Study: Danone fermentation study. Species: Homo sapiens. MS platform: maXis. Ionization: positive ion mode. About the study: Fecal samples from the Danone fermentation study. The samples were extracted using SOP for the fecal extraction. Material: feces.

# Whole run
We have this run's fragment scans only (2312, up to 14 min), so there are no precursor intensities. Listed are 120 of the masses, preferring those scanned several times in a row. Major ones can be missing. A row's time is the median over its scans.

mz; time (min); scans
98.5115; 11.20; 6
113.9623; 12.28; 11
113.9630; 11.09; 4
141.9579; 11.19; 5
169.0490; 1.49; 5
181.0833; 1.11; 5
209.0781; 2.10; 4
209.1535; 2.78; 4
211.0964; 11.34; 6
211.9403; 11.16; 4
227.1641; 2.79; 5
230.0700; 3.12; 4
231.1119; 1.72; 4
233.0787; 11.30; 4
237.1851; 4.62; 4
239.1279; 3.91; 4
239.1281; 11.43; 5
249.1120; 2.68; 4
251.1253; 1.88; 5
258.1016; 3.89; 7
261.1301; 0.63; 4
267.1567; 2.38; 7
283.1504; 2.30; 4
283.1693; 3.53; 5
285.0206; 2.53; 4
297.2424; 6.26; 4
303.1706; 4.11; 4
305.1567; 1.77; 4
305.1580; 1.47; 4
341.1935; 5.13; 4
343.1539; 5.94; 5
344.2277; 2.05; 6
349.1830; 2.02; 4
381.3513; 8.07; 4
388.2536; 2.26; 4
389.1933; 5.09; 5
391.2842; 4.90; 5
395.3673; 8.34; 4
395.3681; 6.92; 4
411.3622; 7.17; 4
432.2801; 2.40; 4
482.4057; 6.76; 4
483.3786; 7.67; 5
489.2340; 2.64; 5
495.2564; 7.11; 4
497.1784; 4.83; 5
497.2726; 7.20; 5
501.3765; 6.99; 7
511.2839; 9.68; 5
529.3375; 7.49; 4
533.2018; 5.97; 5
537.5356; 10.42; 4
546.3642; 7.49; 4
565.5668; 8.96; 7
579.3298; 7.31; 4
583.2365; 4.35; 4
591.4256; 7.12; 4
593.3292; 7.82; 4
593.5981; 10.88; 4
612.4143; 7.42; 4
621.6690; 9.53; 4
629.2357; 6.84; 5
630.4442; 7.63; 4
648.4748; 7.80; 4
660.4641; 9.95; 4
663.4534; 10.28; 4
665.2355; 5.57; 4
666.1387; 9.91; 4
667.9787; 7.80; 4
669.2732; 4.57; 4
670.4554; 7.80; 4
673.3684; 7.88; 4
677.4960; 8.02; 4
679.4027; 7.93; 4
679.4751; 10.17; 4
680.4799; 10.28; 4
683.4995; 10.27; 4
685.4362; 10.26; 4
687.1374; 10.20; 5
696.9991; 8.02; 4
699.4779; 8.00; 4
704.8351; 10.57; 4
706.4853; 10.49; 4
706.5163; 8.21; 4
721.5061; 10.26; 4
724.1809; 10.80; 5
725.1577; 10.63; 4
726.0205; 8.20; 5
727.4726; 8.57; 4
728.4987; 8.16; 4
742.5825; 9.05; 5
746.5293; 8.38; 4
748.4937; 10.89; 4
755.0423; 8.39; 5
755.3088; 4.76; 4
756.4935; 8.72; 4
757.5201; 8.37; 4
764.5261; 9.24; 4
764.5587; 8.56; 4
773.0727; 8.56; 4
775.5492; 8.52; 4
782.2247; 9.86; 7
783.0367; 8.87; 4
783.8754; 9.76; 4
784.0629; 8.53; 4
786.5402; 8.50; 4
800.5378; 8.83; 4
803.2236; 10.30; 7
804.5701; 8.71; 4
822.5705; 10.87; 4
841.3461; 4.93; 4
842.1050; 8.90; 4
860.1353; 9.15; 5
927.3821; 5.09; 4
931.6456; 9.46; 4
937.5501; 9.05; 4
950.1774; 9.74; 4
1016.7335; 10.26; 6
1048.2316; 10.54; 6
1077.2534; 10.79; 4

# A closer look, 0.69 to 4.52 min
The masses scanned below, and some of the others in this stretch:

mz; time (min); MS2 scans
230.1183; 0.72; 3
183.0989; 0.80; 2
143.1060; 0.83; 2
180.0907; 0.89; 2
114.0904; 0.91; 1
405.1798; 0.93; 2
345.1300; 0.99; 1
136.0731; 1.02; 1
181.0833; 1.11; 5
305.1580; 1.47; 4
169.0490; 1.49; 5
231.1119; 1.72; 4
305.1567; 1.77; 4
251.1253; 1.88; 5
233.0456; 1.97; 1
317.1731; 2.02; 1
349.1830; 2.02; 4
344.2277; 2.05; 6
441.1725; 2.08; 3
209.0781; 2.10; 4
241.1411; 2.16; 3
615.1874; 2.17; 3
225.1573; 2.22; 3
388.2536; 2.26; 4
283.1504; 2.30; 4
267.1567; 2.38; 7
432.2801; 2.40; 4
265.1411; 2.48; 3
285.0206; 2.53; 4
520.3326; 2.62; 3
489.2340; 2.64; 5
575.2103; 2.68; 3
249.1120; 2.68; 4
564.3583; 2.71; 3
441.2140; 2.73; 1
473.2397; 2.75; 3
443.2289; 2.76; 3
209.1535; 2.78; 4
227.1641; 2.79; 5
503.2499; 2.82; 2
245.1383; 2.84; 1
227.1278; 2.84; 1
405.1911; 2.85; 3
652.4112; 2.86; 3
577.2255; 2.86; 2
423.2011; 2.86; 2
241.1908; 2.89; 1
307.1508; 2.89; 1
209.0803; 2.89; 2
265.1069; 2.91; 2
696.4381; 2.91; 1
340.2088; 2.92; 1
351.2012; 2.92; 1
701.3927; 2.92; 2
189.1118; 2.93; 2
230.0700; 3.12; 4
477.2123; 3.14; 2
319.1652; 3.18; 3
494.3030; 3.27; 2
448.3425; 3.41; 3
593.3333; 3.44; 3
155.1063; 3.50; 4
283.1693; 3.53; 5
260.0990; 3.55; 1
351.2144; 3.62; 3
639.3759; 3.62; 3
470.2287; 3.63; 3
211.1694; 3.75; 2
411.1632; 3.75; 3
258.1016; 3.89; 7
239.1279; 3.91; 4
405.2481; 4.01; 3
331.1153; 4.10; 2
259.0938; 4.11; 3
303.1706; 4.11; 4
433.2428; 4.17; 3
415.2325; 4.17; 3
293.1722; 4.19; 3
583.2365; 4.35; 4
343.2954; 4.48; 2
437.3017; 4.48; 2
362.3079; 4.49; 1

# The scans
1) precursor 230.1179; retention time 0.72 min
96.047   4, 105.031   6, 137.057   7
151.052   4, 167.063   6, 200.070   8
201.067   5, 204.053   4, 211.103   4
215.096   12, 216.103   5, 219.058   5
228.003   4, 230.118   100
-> Best ion formula, uncertain: C14H16NO2+. This scan alone may not settle the call.

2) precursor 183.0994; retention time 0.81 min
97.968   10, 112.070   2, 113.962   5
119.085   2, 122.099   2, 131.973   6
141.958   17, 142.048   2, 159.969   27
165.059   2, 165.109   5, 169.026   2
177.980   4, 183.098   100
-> Likely inorganic or metal-containing ion. Confidence 0.80.

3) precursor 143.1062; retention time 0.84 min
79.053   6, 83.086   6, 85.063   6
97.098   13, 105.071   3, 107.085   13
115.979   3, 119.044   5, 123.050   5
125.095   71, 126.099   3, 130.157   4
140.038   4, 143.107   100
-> The ion is C8H15O2+. This scan alone may not settle the call.

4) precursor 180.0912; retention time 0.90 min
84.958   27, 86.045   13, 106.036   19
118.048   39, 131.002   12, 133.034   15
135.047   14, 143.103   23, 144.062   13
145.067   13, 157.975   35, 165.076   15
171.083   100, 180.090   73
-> No formula scored well. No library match.

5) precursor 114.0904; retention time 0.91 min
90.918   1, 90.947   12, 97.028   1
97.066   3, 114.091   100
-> Likely inorganic or metal-containing ion. This scan alone may not settle the call. Confidence 0.77.

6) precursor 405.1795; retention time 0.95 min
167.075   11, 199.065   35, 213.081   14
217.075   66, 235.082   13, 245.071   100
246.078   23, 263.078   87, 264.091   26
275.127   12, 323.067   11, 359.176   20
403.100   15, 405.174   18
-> Best ion formula, uncertain: C24H25N2O4+. This scan alone may not settle the call.

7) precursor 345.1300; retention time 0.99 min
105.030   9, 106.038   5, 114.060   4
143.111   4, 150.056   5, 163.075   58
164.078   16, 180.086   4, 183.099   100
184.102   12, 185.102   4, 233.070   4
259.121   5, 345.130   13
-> Best ion formula, uncertain: C17H22NaO6+. Confidence 0.80.
Fragment ions:
  105.030: C5H6NaO+
  163.075: C10H11O2+ (loss of C7H11NaO4)
  183.099: C8H16NaO3+ (loss of C9H6O3)
  345.130: precursor

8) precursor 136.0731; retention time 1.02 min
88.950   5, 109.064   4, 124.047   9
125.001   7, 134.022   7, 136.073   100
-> Best ion formula, uncertain: C6H11NNaO+. This scan alone may not settle the call.

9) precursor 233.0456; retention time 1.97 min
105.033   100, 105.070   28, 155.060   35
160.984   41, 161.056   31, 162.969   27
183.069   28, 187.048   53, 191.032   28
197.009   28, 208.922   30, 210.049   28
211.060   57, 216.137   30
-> No formula scored well. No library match.

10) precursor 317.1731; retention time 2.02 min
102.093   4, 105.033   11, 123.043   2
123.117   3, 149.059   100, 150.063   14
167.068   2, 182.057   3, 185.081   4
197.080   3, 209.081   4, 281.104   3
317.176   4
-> Best ion formula, uncertain: C17H26NaO4+. Confidence 0.67.
Fragment ions:
  105.033: C7H5O+
  149.059: C9H9O2+ (loss of C8H17NaO2)
  185.081: C9H13O4+ (loss of C8H13Na)
  209.081: C11H13O4+ (loss of C6H13Na)

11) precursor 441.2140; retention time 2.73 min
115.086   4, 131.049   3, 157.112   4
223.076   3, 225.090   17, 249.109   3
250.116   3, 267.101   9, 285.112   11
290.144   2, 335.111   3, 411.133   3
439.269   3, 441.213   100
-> By mass alone: 115.086 C5H11N2O+. No formula scored well. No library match.

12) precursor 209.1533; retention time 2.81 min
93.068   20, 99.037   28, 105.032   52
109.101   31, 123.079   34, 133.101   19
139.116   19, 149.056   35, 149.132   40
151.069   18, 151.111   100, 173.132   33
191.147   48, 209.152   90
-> Losses from the precursor: 2 H2O to 173.132, C2H4O2 to 149.132. By mass alone: 149.132 C11H17+, 133.101 C10H13+, 109.101 C8H13+. No formula scored well. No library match.

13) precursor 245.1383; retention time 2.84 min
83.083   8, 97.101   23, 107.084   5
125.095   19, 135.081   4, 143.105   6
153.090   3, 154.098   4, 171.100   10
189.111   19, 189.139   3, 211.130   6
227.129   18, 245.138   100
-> The ion is C12H21O5+. This scan alone may not settle the call. Confidence 0.94.
Fragment ions:
  97.101: C7H13+ (loss of C5H8O5)
  125.095: C8H13O+ (loss of C4H8O4)
  135.081: C9H11O+
  189.111: C9H17O4+ (loss of C3H4O)
  227.129: C12H19O4+ (loss of H2O)
  245.138: precursor

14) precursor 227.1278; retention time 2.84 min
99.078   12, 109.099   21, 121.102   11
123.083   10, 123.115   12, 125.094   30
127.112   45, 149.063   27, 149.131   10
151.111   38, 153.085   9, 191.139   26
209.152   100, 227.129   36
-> The ion is C12H19O4+. This scan alone may not settle the call. Some main peaks are unassigned, so the spectrum may be mixed.

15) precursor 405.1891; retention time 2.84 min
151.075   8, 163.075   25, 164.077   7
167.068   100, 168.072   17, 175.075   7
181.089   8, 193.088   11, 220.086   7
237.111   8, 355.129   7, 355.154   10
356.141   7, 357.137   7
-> The ion is C22H29O7+. This scan alone may not settle the call. Some main peaks are unassigned, so the spectrum may be mixed.

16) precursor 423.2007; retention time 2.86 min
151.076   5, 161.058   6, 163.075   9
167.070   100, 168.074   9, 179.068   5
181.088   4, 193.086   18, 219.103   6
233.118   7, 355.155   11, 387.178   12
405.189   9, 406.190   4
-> [M+H]+ of C22H30O8; best candidate, uncertain: 5,5'-Dimethoxysecoisolariciresinol, COc1cc(CC(CO)C(CO)Cc2cc(OC)c(O)c(OC)c2)cc(OC)c1O. Confidence 0.57.
Chance of each structure for C22H30O8 [M+H]+:
  0.57 5,5'-Dimethoxysecoisolariciresinol, COc1cc(CC(CO)C(CO)Cc2cc(OC)c(O)c(OC)c2)cc(OC)c1O
  0.43 something else
Fragment ions:
  151.076: C9H11O2+
  163.075: C10H11O2+
  167.070: C9H11O3+
  193.086: C11H13O3+
  355.155: C21H23O5+
  387.178: C22H27O6+ (loss of 2 H2O)
  405.189: C22H29O7+ (loss of H2O)

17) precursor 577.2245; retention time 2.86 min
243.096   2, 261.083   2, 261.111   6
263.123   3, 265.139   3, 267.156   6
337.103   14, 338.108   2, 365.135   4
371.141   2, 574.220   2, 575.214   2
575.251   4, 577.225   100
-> Best ion formula, uncertain: C27H38NaO12+. This scan alone may not settle the call. Confidence 0.82.
Fragment ions:
  261.083: C7H17O10+
  267.156: C13H24NaO4+
  337.103: C18H18NaO5+
  365.135: C20H22NaO5+
  577.225: precursor

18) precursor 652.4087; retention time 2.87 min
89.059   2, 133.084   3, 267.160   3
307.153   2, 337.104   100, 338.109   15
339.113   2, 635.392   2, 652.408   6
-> Best ion formula, uncertain: C28H62NO15+. This scan alone may not settle the call.

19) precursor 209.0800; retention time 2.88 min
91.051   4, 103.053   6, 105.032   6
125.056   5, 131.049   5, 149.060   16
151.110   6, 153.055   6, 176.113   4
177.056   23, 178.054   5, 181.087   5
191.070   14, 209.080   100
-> The ion is C11H13O4+.

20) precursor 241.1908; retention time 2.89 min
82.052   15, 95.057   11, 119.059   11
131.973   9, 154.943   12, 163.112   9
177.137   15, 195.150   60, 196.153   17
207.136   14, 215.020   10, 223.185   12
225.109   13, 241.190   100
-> Best ion formula, uncertain: C13H25N2O2+.

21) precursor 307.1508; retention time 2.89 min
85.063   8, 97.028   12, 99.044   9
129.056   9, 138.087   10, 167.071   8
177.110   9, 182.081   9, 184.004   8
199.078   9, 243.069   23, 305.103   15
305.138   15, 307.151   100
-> Best ion formula, uncertain: C15H24NaO5+. This scan alone may not settle the call.

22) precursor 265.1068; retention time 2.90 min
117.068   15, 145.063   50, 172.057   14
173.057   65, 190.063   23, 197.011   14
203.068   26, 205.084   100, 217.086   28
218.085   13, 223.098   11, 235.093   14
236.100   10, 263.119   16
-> The ion is C14H17O5+. This scan alone may not settle the call.

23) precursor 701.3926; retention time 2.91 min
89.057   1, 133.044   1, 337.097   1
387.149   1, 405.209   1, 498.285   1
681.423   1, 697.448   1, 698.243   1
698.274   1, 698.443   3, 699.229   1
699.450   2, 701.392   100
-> The ion is C30H62NaO16+. This ion alone may not settle the call.

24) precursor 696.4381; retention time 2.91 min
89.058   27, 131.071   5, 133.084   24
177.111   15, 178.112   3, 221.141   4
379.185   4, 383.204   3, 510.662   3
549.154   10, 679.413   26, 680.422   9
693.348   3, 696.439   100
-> Best ion formula, uncertain: C30H66NO16+.

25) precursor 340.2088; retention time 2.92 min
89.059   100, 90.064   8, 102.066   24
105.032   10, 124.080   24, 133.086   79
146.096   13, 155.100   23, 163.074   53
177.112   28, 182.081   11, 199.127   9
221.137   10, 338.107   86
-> By mass alone: 146.096 C10H12N+, 133.086 C6H13O3+, 102.066 C3H8N3O+, 89.059 C4H9O2+. Often a marker: 133.086 (polyethylene glycol unit), 89.059 (polyethylene glycol unit); isomers are possible. No formula scored well. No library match.

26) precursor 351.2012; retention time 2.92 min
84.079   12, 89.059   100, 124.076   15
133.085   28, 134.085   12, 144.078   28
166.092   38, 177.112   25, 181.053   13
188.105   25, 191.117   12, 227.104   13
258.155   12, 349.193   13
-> By mass alone: 124.076 C7H10NO+, 89.059 C4H9O2+. Often a marker: 89.059 (polyethylene glycol unit); isomers are possible. No formula scored well. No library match.

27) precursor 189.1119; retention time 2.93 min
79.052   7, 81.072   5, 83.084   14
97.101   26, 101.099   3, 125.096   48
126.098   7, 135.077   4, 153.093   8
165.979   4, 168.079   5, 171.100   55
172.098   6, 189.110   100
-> Losses from the precursor: CH2O2 + H2O to 125.096. By mass alone: 97.101 C7H13+. No formula scored well. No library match.

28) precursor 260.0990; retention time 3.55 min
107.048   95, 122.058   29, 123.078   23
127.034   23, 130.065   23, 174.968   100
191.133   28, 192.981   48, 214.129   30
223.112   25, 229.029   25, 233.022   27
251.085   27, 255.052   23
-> By mass alone: 130.065 C9H8N+. Often a marker: 130.065 (indole methylene); isomers are possible. No formula scored well. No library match.

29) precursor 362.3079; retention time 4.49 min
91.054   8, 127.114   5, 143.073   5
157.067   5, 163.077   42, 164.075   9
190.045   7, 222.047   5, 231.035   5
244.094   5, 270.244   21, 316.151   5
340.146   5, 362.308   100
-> By mass alone: 91.054 C7H7+. Often a marker: 91.054 (benzyl or tropylium); isomers are possible. No formula scored well. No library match.

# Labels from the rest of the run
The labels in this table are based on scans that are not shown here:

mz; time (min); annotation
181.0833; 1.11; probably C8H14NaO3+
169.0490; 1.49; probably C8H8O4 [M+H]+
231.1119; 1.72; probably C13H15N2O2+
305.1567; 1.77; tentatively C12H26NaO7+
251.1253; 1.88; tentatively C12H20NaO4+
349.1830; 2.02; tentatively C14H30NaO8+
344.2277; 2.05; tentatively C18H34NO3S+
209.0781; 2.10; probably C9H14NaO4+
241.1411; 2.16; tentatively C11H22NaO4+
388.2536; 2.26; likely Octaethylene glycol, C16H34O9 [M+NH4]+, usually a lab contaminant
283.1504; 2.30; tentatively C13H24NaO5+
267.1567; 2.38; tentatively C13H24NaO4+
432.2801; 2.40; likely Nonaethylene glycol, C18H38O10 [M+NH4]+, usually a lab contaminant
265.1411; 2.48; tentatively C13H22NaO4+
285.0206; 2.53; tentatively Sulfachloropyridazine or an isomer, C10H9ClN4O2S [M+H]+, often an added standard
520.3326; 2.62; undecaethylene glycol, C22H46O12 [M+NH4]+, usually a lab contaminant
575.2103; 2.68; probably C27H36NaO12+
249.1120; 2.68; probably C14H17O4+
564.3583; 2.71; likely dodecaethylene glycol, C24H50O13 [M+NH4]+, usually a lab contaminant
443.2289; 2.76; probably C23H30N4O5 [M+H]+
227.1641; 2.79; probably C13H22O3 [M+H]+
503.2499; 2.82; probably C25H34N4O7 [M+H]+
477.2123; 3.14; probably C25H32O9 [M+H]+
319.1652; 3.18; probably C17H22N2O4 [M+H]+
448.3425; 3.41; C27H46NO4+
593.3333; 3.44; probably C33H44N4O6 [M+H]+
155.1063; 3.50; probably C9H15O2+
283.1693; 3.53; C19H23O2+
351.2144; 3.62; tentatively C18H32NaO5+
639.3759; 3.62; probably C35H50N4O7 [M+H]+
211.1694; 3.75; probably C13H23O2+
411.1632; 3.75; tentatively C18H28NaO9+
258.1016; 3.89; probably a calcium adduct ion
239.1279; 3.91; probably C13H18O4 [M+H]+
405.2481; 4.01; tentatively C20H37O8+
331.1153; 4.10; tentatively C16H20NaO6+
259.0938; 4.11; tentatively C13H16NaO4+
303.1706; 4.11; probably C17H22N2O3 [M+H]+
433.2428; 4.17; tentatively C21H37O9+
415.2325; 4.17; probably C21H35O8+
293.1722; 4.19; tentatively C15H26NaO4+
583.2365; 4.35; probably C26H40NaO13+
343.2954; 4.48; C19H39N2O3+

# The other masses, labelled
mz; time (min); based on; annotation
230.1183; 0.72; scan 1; tentatively C14H16NO2+
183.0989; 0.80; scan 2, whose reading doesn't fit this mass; unassigned
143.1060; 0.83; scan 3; probably C8H15O2+
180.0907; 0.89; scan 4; unassigned
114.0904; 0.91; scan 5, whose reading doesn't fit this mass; unassigned
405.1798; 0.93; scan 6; tentatively C24H25N2O4+
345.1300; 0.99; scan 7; tentatively C17H22NaO6+
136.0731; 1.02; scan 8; tentatively C6H11NNaO+
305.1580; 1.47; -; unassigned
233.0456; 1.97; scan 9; unassigned
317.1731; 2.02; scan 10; tentatively C17H26NaO4+
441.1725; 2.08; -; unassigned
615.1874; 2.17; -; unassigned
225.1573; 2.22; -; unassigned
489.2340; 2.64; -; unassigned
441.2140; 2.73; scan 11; unassigned
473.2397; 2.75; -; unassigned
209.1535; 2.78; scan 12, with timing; probably [M+H-H2O]+ of the molecule that gives 227.1641 (C13H22O3)
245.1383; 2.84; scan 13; probably C12H21O5+
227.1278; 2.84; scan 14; probably C12H19O4+ (the spectrum may be mixed)
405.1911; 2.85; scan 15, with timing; probably [M+H-H2O]+ of the molecule that gives 423.2011 (tentatively 5,5'-Dimethoxysecoisolariciresinol)
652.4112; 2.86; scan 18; tentatively C28H62NO15+, in a PEG-type series, so probably a contaminant
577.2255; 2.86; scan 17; tentatively C27H38NaO12+
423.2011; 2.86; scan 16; tentatively 5,5'-Dimethoxysecoisolariciresinol, C22H30O8 [M+H]+
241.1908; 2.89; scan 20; tentatively C13H25N2O2+
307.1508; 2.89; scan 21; tentatively C15H24NaO5+
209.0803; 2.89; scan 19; probably C11H13O4+
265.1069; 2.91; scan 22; probably C14H17O5+
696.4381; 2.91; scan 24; tentatively C30H66NO16+, in a PEG-type series, so probably a contaminant
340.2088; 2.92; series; likely a PEG-type polymer or detergent, one of a series 44.026 Da apart in neutral mass
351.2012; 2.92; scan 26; unassigned
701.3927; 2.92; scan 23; probably C30H62NaO16+
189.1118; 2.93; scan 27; unassigned
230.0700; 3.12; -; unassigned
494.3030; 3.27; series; likely a PEG-type polymer or detergent, one of a series 44.026 Da apart in neutral mass
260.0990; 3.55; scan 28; unassigned
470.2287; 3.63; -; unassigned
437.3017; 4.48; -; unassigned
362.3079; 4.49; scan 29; unassigned

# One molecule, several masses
- At 2.79 min, 2 masses probably come from one molecule, C13H22O3: 227.1641 [M+H]+ and 209.1535 [M+H-H2O]+.
- At 2.86 min, 2 masses probably come from one molecule, tentatively 5,5'-Dimethoxysecoisolariciresinol (C22H30O8): 423.2011 [M+H]+ and 405.1911 [M+H-H2O]+.